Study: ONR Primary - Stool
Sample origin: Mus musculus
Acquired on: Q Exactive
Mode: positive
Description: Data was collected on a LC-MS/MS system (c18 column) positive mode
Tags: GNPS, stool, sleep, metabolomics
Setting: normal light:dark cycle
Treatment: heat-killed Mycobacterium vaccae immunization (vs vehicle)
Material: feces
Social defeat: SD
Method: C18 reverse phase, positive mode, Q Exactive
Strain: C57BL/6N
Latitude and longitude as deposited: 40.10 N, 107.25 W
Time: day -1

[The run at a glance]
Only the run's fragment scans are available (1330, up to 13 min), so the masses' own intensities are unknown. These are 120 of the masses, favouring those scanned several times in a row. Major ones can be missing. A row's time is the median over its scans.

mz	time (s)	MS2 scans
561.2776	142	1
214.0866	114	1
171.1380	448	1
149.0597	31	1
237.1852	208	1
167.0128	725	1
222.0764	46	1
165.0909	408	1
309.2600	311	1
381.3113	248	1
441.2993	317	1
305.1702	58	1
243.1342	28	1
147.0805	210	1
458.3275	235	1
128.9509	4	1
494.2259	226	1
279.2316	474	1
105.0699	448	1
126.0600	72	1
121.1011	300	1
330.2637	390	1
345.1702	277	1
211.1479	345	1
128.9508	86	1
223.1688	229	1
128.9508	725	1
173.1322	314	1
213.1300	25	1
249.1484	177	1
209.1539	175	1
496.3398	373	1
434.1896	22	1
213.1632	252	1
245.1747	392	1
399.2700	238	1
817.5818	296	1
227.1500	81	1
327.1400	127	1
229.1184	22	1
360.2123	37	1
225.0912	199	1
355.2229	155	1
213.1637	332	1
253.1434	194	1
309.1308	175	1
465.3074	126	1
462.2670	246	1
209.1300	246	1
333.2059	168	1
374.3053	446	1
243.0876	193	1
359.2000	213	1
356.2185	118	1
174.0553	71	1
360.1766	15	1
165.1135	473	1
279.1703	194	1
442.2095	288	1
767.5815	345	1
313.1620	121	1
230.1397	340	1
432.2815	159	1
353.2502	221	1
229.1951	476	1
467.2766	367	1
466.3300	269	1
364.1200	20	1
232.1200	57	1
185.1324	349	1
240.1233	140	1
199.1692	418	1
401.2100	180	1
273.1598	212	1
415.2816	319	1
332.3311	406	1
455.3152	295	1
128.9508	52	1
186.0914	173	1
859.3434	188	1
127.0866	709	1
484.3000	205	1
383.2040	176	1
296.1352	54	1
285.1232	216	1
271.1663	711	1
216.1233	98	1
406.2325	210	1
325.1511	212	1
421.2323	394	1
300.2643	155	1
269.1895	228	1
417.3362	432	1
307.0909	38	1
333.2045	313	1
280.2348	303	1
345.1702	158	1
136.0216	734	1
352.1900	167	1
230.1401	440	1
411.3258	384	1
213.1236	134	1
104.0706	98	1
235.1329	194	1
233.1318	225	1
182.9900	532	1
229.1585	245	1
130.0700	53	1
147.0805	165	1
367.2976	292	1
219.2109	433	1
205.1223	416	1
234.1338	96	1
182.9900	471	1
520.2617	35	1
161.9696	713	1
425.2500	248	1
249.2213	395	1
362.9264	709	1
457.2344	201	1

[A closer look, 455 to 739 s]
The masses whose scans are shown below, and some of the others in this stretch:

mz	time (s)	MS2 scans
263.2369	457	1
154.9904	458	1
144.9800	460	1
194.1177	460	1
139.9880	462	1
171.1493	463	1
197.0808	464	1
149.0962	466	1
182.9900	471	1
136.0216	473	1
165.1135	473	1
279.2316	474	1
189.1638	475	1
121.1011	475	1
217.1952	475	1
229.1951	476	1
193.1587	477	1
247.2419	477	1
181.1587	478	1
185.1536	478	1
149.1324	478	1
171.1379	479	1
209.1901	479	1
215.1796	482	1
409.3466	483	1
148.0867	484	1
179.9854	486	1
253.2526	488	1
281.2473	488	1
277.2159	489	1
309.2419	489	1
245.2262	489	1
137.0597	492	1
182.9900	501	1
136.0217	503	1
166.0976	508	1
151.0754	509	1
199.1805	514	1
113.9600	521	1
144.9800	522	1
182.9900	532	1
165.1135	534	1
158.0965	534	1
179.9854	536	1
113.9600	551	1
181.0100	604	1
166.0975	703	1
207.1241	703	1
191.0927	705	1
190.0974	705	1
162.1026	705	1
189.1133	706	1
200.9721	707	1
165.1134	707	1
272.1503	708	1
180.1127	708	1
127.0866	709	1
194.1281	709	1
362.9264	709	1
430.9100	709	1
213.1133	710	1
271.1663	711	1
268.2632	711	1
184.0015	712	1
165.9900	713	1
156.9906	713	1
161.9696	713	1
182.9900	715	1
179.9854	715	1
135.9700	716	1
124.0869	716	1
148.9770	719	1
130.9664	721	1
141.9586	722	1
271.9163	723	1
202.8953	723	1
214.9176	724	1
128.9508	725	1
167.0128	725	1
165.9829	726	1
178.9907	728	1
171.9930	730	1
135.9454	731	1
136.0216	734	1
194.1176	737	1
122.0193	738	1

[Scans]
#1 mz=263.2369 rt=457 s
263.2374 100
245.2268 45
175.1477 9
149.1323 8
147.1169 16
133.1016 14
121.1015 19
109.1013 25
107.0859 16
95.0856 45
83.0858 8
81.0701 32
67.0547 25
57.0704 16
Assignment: Composition C18H31O+; not identified further. Likely class: Fatty Acyls.
Peak assignments: 57.0704 = C4H9+; 67.0547 = C5H7+; 81.0701 = C6H9+; 83.0858 = C6H11+; 95.0856 = C7H11+; 107.0859 = C8H11+; 109.1013 = C8H13+; 121.1015 = C9H13+; 133.1016 = C10H13+; 147.1169 = C11H15+; 149.1323 = C11H17+; 175.1477 = C13H19+; 245.2268 = C18H29+; 263.2374 = C18H31O+ precursor

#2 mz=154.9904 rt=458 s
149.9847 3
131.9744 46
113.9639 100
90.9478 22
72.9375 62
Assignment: Reads as inorganic or metal-containing ion.

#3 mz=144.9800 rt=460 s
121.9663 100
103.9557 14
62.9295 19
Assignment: Reads as inorganic or metal-containing ion. A better scan would help confirm this.

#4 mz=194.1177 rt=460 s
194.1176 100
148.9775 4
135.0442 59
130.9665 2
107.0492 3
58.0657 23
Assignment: [M]+ of C11H16NO2; best candidate, uncertain: (4-carboxyphenyl)methyl-trimethylazanium, C[N+](C)(C)Cc1ccc(C(=O)O)cc1.
Candidates for C11H16NO2 [M]+, with the chance of each: (4-carboxyphenyl)methyl-trimethylazanium, C[N+](C)(C)Cc1ccc(C(=O)O)cc1 (58%); (3-carboxyphenyl)methyl-trimethylazanium, C[N+](C)(C)Cc1cccc(C(=O)O)c1 (6%); not listed (36%)
Peak assignments: 58.0657 = C3H8N+; 107.0492 = C7H7O+; 135.0442 = C8H7O2+; 194.1176 = C11H16NO2+ precursor

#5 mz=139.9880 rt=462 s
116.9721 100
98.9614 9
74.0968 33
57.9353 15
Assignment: Reads as inorganic or metal-containing ion. A better scan would help confirm this.

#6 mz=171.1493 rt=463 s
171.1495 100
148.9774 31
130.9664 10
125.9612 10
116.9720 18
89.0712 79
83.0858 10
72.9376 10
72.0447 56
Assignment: [M+H]+ of C9H18N2O; best candidate, uncertain: 3-Cyclohexyl-1,1-dimethylurea, CN(C)C(=O)NC1CCCCC1.
Candidates for C9H18N2O [M+H]+, with the chance of each: 3-Cyclohexyl-1,1-dimethylurea, CN(C)C(=O)NC1CCCCC1 (58%); not listed (42%)
Peak assignments: 72.0447 = C3H6NO+; 83.0858 = C6H11+; 89.0712 = C3H9N2O+; 171.1495 = C9H19N2O+ precursor

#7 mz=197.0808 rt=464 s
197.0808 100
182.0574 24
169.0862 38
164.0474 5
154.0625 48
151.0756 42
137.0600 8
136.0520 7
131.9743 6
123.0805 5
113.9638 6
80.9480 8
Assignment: C10H13O4+; most likely C10H12O4 as [M+H]+. No structure assigned.
Candidates for C10H12O4 [M+H]+, with the chance of each: 4,5-dimethoxy-3,6-dimethylcyclohexa-3,5-diene-1,2-dione, COC1=C(C)C(=O)C(=O)C(C)=C1OC (6%); Aurantiogliocladin, COC1=C(OC)C(=O)C(C)=C(C)C1=O (6%); not listed (88%)
Peak assignments: 123.0805 = C8H11O+; 136.0520 = C8H8O2+•; 137.0600 = C8H9O2+; 151.0756 = C9H11O2+; 154.0625 = C8H10O3+•; 169.0862 = C9H13O3+; 182.0574 = C9H10O4+•; 197.0808 = C10H13O4+ precursor

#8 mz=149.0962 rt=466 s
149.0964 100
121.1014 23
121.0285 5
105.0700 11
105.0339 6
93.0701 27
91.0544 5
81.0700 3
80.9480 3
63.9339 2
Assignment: Composition C10H13O+; not identified further.
Peak assignments: 81.0700 = C6H9+; 91.0544 = C7H7+; 93.0701 = C7H9+; 105.0339 = C7H5O+; 105.0700 = C8H9+; 121.1014 = C9H13+; 149.0964 = C10H13O+ precursor

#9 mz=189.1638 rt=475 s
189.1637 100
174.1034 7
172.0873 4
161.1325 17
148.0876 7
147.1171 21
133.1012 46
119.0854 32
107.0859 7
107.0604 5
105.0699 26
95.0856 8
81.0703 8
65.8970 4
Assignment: Composition C14H21+; not identified further.
Candidates for C14H22O [M+H-H2O]+, with the chance of each: C=C(C)C1CCC2(C)CCC(O)C=C2C1 (9%); CC1=CC2(C=CC(C)O2)C(C(C)C)CC1 (3%); 7,7-dimethyl-6-methylidenetricyclo[6.2.1.01,5]undecan-3-ol, C=C1C2CC(O)CC23CCC(C3)C1(C)C (3%); not listed (85%)
Peak assignments: 81.0703 = C6H9+; 95.0856 = C7H11+; 105.0699 = C8H9+; 107.0859 = C8H11+; 119.0854 = C9H11+; 133.1012 = C10H13+; 147.1171 = C11H15+; 161.1325 = C12H17+; 189.1637 = C14H21+ precursor

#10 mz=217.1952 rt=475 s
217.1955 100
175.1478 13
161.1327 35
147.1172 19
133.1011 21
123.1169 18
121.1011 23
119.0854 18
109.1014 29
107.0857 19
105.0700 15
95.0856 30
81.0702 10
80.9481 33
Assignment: Composition C16H25+; not identified further.
Peak assignments: 81.0702 = C6H9+; 95.0856 = C7H11+; 105.0700 = C8H9+; 107.0857 = C8H11+; 109.1014 = C8H13+; 119.0854 = C9H11+; 121.1011 = C9H13+; 123.1169 = C9H15+; 133.1011 = C10H13+; 147.1172 = C11H15+; 161.1327 = C12H17+; 175.1478 = C13H19+; 217.1955 = C16H25+ precursor

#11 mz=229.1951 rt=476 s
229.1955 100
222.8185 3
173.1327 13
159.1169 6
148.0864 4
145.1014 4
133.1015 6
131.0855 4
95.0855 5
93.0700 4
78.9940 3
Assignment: Composition C17H25+; not identified further.
Peak assignments: 93.0700 = C7H9+; 95.0855 = C7H11+; 131.0855 = C10H11+; 133.1015 = C10H13+; 145.1014 = C11H13+; 159.1169 = C12H15+; 173.1327 = C13H17+; 229.1955 = C17H25+ precursor

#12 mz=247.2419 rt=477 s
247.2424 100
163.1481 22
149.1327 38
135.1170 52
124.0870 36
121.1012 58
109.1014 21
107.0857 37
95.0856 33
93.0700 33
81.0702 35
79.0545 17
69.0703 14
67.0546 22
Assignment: Composition C18H31+; not identified further.
Peak assignments: 67.0546 = C5H7+; 69.0703 = C5H9+; 79.0545 = C6H7+; 81.0702 = C6H9+; 93.0700 = C7H9+; 95.0856 = C7H11+; 107.0857 = C8H11+; 109.1014 = C8H13+; 121.1012 = C9H13+; 135.1170 = C10H15+; 149.1327 = C11H17+; 163.1481 = C12H19+; 247.2424 = C18H31+ precursor

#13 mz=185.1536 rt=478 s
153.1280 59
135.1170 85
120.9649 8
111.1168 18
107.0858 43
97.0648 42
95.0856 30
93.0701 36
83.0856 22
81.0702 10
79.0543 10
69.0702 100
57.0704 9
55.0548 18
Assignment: Composition C11H21O2+; not identified further.
Peak assignments: 55.0548 = C4H7+; 57.0704 = C4H9+; 69.0702 = C5H9+; 79.0543 = C6H7+; 81.0702 = C6H9+; 83.0856 = C6H11+; 93.0701 = C7H9+; 95.0856 = C7H11+; 97.0648 = C6H9O+; 107.0858 = C8H11+; 111.1168 = C8H15+; 135.1170 = C10H15+; 153.1280 = C10H17O+

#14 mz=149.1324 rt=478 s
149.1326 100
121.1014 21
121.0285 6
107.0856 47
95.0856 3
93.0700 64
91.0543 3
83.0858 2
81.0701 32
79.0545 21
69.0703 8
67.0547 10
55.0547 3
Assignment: Composition C11H17+; not identified further.
Peak assignments: 55.0547 = C4H7+; 67.0547 = C5H7+; 69.0703 = C5H9+; 79.0545 = C6H7+; 81.0701 = C6H9+; 91.0543 = C7H7+; 93.0700 = C7H9+; 95.0856 = C7H11+; 107.0856 = C8H11+; 121.1014 = C9H13+; 149.1326 = C11H17+ precursor

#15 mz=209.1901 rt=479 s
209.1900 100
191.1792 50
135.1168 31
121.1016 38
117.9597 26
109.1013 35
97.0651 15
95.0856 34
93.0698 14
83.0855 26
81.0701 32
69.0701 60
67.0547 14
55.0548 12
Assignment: Composition C14H25O+; not identified further. Likely class: Fatty Acyls.
Peak assignments: 55.0548 = C4H7+; 67.0547 = C5H7+; 69.0701 = C5H9+; 81.0701 = C6H9+; 83.0855 = C6H11+; 93.0698 = C7H9+; 95.0856 = C7H11+; 97.0651 = C6H9O+; 109.1013 = C8H13+; 121.1016 = C9H13+; 135.1168 = C10H15+; 191.1792 = C14H23+; 209.1900 = C14H25O+ precursor

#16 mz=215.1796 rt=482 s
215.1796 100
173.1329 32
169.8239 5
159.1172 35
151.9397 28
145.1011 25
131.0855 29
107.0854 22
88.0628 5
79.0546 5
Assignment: Composition C16H23+; not identified further.
Peak assignments: 79.0546 = C6H7+; 107.0854 = C8H11+; 131.0855 = C10H11+; 145.1011 = C11H13+; 159.1172 = C12H15+; 173.1329 = C13H17+; 215.1796 = C16H23+ precursor

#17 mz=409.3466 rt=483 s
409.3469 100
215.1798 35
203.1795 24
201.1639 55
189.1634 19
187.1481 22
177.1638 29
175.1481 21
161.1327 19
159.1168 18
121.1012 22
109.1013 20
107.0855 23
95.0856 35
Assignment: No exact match. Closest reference: methyl betulonate, C=C(C)C1CCC2(C(=O)OC)CCC3(C)C(CCC4C5(C)CCC(=O)C(C)(C)C5CCC43C)C12 ([M+H-H2O]+ 451.3571), shifted by -42.0106 (-C2H2O). Ion formula C29H45O+. The link is tentative.
Peak assignments: 95.0856 = C7H11+; 107.0855 = C8H11+; 109.1013 = C8H13+; 121.1012 = C9H13+; 159.1168 = C12H15+; 161.1327 = C12H17+; 175.1481 = C13H19+; 177.1638 = C13H21+; 187.1481 = C14H19+; 189.1634 = C14H21+; 201.1639 = C15H21+; 203.1795 = C15H23+; 215.1798 = C16H23+; 409.3469 = C29H45O+ precursor

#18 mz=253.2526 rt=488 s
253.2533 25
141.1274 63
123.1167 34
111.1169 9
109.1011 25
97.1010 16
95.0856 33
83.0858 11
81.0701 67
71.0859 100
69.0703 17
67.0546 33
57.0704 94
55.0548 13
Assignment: Composition C17H33O+; not identified further. Likely class: Fatty Acyls.
Peak assignments: 55.0548 = C4H7+; 57.0704 = C4H9+; 67.0546 = C5H7+; 69.0703 = C5H9+; 71.0859 = C5H11+; 81.0701 = C6H9+; 83.0858 = C6H11+; 95.0856 = C7H11+; 97.1010 = C7H13+; 109.1011 = C8H13+; 111.1169 = C8H15+; 123.1167 = C9H15+; 141.1274 = C9H17O+; 253.2533 = C17H33O+ precursor

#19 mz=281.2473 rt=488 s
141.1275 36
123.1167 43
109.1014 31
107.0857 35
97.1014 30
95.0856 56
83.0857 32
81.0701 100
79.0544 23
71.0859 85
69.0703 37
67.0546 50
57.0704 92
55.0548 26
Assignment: Composition C18H33O2+; not identified further. Likely class: Fatty Acyls.
Peak assignments: 55.0548 = C4H7+; 57.0704 = C4H9+; 67.0546 = C5H7+; 69.0703 = C5H9+; 71.0859 = C5H11+; 79.0544 = C6H7+; 81.0701 = C6H9+; 83.0857 = C6H11+; 95.0856 = C7H11+; 97.1014 = C7H13+; 107.0857 = C8H11+; 109.1014 = C8H13+; 123.1167 = C9H15+; 141.1275 = C9H17O+

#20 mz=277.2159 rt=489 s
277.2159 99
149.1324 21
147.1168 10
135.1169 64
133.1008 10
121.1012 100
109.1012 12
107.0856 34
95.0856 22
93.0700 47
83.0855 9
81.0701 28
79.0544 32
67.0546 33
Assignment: Composition C18H29O2+; not identified further. Likely class: Fatty Acyls.
Peak assignments: 67.0546 = C5H7+; 79.0544 = C6H7+; 81.0701 = C6H9+; 83.0855 = C6H11+; 93.0700 = C7H9+; 95.0856 = C7H11+; 107.0856 = C8H11+; 109.1012 = C8H13+; 121.1012 = C9H13+; 133.1008 = C10H13+; 135.1169 = C10H15+; 147.1168 = C11H15+; 149.1324 = C11H17+; 277.2159 = C18H29O2+ precursor

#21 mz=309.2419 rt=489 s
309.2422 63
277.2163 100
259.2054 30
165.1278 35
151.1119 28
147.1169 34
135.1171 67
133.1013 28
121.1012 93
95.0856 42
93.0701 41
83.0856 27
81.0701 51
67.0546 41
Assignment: Composition C19H33O3+; not identified further. Likely class: Fatty Acyls.
Peak assignments: 67.0546 = C5H7+; 81.0701 = C6H9+; 83.0856 = C6H11+; 93.0701 = C7H9+; 95.0856 = C7H11+; 121.1012 = C9H13+; 133.1013 = C10H13+; 135.1171 = C10H15+; 147.1169 = C11H15+; 151.1119 = C10H15O+; 165.1278 = C11H17O+; 259.2054 = C18H27O+; 277.2163 = C18H29O2+; 309.2422 = C19H33O3+ precursor

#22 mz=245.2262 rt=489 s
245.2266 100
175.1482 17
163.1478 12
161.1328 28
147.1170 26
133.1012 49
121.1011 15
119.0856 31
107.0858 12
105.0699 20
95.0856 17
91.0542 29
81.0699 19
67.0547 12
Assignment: Composition C18H29+; not identified further.
Peak assignments: 67.0547 = C5H7+; 81.0699 = C6H9+; 91.0542 = C7H7+; 95.0856 = C7H11+; 105.0699 = C8H9+; 107.0858 = C8H11+; 119.0856 = C9H11+; 121.1011 = C9H13+; 133.1012 = C10H13+; 147.1170 = C11H15+; 161.1328 = C12H17+; 163.1478 = C12H19+; 175.1482 = C13H19+; 245.2266 = C18H29+ precursor

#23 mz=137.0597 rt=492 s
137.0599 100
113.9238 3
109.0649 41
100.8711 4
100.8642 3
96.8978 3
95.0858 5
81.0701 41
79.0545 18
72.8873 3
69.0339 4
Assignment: Composition C8H9O2+; not identified further.
Peak assignments: 69.0339 = C4H5O+; 79.0545 = C6H7+; 81.0701 = C6H9+; 109.0649 = C7H9O+; 137.0599 = C8H9O2+ precursor

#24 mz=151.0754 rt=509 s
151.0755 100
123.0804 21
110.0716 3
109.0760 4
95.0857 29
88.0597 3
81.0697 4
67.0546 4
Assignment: Composition C9H11O2+; not identified further.
Candidates for C9H10O2 [M+H]+, with the chance of each: 2-Ethyl-4-(2-furanyl)-2-propenal, CCC(C=O)=Cc1ccco1 (12%); 2-methyl-3-(3-methylfuran-2-yl)prop-2-enal, CC(C=O)=Cc1occc1C (6%); not listed (82%)
Peak assignments: 67.0546 = C5H7+; 81.0697 = C6H9+; 95.0857 = C7H11+; 123.0804 = C8H11O+; 151.0755 = C9H11O2+ precursor

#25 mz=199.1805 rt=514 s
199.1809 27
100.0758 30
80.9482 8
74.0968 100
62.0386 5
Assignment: C11H23N2O+; most likely C11H22N2O as [M+H]+. No structure assigned. Likely class: Organic carbonic acids and derivatives.
Candidates for C11H22N2O [M+H]+, with the chance of each: 3-cyclohexyl-1,1-diethylurea, CCN(CC)C(=O)NC1CCCCC1 (27%); not listed (73%)
Peak assignments: 74.0968 = C4H12N+; 100.0758 = C5H10NO+; 199.1809 = C11H23N2O+ precursor

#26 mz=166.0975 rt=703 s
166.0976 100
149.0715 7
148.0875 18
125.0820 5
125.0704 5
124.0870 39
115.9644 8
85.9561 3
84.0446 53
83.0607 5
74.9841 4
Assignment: Composition C8H12N3O+; not identified further.
Peak assignments: 83.0607 = C4H7N2+; 84.0446 = C4H6NO+; 124.0870 = C6H10N3+; 125.0704 = C6H9N2O+; 148.0875 = C8H10N3+; 149.0715 = C8H9N2O+; 166.0976 = C8H12N3O+ precursor

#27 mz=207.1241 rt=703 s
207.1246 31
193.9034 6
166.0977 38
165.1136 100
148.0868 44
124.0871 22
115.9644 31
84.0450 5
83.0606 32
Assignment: Composition C10H15N4O+; not identified further.
Peak assignments: 83.0606 = C4H7N2+; 84.0450 = C4H6NO+; 124.0871 = C6H10N3+; 148.0868 = C8H10N3+; 165.1136 = C8H13N4+; 166.0977 = C8H12N3O+; 207.1246 = C10H15N4O+ precursor

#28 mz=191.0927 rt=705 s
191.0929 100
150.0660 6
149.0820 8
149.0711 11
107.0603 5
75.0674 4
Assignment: Composition C9H11N4O+; not identified further.
Peak assignments: 107.0603 = C6H7N2+; 149.0711 = C8H9N2O+; 149.0820 = C7H9N4+; 150.0660 = C7H8N3O+; 191.0929 = C9H11N4O+ precursor

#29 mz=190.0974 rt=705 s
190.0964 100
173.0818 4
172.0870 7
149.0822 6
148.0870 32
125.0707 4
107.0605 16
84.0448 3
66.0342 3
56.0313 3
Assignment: C10H12N3O+; most likely C10H11N3O as [M+H]+. No structure assigned.
Candidates for C10H11N3O [M+H]+, with the chance of each: Cc1cc(C)n2c(=O)cc(C)nc2n1 (in silico) (10%); not listed (90%)
Peak assignments: 66.0342 = C4H4N+; 84.0448 = C4H6NO+; 107.0605 = C6H7N2+; 125.0707 = C6H9N2O+; 148.0870 = C8H10N3+; 172.0870 = C10H10N3+; 190.0964 = C10H12N3O+ precursor

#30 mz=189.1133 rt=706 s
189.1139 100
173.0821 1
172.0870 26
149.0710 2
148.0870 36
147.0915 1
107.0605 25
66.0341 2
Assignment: Composition C10H13N4+; not identified further.
Peak assignments: 66.0341 = C4H4N+; 107.0605 = C6H7N2+; 148.0870 = C8H10N3+; 172.0870 = C10H10N3+; 189.1139 = C10H13N4+ precursor

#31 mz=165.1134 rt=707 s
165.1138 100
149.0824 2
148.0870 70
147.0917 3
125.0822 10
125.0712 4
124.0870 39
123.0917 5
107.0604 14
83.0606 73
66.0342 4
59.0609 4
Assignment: Composition C8H13N4+; not identified further.
Peak assignments: 59.0609 = C2H7N2+; 66.0342 = C4H4N+; 83.0606 = C4H7N2+; 107.0604 = C6H7N2+; 123.0917 = C7H11N2+; 124.0870 = C6H10N3+; 125.0822 = C5H9N4+; 148.0870 = C8H10N3+; 165.1138 = C8H13N4+ precursor

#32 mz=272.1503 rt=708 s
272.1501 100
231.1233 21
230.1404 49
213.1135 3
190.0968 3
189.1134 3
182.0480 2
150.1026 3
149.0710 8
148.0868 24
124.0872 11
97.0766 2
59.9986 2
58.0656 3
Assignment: Composition C14H18N5O+; not identified further. This ion alone may not settle the call.
Peak assignments: 58.0656 = C3H8N+; 97.0766 = C5H9N2+; 124.0872 = C6H10N3+; 148.0868 = C8H10N3+; 149.0710 = C8H9N2O+; 150.1026 = C8H12N3+; 189.1134 = C10H13N4+; 190.0968 = C10H12N3O+; 213.1135 = C12H13N4+; 230.1404 = C12H16N5+; 231.1233 = C12H15N4O+; 272.1501 = C14H18N5O+ precursor

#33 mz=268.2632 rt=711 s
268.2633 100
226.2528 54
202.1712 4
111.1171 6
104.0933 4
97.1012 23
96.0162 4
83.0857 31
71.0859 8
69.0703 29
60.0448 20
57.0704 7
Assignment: Composition C17H34NO+; not identified further.
Peak assignments: 57.0704 = C4H9+; 60.0448 = C2H6NO+; 69.0703 = C5H9+; 71.0859 = C5H11+; 83.0857 = C6H11+; 97.1012 = C7H13+; 111.1171 = C8H15+; 226.2528 = C15H32N+; 268.2633 = C17H34NO+ precursor

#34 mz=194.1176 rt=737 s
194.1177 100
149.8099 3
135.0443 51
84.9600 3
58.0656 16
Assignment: C11H16NO2+; most likely C11H15NO2 as [M+H]+. No structure assigned.
Candidates for C11H15NO2 [M+H]+, with the chance of each: 1,3-Benzodioxolylbutanamine, CCC(N)Cc1ccc2c(c1)OCO2 (24%); 3-[[ethyl(methyl)amino]methyl]benzoic acid, CCN(C)Cc1cccc(C(=O)O)c1 (5%); CNC(C)Cc1cccc(C(=O)O)c1 (in silico) (3%); not listed (68%)
Peak assignments: 58.0656 = C3H8N+; 135.0443 = C8H7O2+; 194.1177 = C11H16NO2+ precursor

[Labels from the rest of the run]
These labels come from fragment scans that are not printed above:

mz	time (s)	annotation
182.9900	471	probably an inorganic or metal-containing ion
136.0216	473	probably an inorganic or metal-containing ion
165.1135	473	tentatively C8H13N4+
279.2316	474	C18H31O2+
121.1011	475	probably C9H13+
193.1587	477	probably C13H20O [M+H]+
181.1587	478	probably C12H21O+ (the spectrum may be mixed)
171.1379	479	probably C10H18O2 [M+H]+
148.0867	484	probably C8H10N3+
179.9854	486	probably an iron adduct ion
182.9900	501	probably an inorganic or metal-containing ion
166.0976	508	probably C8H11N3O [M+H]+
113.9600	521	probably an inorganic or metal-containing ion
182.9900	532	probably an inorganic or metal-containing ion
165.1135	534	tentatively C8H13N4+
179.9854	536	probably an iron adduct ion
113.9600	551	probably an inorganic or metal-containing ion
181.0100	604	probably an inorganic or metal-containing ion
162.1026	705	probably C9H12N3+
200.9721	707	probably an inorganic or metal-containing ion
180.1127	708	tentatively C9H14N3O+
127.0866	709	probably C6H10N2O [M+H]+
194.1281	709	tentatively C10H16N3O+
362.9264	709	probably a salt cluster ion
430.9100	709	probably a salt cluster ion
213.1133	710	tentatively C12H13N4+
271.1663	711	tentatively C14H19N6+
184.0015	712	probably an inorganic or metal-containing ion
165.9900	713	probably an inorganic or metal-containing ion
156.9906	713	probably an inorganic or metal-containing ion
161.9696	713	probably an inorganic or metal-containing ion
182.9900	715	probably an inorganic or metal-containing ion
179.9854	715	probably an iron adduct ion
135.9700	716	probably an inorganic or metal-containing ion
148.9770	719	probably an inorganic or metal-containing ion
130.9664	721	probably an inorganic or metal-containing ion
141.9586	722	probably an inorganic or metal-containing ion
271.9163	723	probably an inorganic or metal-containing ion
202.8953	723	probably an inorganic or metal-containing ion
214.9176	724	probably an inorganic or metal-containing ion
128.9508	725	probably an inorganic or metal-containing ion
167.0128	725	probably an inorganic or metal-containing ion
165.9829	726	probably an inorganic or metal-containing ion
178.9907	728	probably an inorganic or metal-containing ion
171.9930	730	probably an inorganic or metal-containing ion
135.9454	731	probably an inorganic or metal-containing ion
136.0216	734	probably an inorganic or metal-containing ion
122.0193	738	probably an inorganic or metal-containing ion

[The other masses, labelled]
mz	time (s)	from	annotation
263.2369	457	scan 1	C18H31O+
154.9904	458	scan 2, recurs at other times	probably an inorganic or metal-containing ion (perhaps background, or a peak's tail)
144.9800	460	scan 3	probably an inorganic or metal-containing ion
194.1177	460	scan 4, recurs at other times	tentatively (4-carboxyphenyl)methyl-trimethylazanium, C11H16NO2 [M]+, usually a lab contaminant (perhaps background, or a peak's tail)
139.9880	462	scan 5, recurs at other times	probably an inorganic or metal-containing ion (perhaps background, or a peak's tail)
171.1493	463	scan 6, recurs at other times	tentatively 3-Cyclohexyl-1,1-dimethylurea, C9H18N2O [M+H]+ (perhaps background, or a peak's tail)
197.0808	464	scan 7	probably C10H12O4 [M+H]+
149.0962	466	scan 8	C10H13O+
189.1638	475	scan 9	C14H21+
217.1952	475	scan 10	C16H25+
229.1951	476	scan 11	C17H25+
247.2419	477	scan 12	C18H31+
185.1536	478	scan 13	C11H21O2+
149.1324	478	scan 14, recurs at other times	C11H17+ (perhaps background, or a peak's tail)
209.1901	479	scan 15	C14H25O+
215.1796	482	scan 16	C16H23+
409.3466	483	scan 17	C29H45O+
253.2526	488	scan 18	C17H33O+
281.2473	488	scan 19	C18H33O2+
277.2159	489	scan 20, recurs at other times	C18H29O2+ (perhaps background, or a peak's tail)
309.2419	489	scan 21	C19H33O3+
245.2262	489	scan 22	C18H29+
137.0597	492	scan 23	C8H9O2+
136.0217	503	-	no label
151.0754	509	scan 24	C9H11O2+
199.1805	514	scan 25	probably C11H22N2O [M+H]+
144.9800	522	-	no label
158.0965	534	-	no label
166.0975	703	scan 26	C8H12N3O+
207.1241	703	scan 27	C10H15N4O+
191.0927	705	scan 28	C9H11N4O+
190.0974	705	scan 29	probably C10H11N3O [M+H]+
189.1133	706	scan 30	C10H13N4+
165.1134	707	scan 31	C8H13N4+
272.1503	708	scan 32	probably C14H18N5O+
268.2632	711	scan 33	C17H34NO+
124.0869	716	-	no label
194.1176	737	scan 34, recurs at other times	probably C11H15NO2 [M+H]+ (perhaps background, or a peak's tail)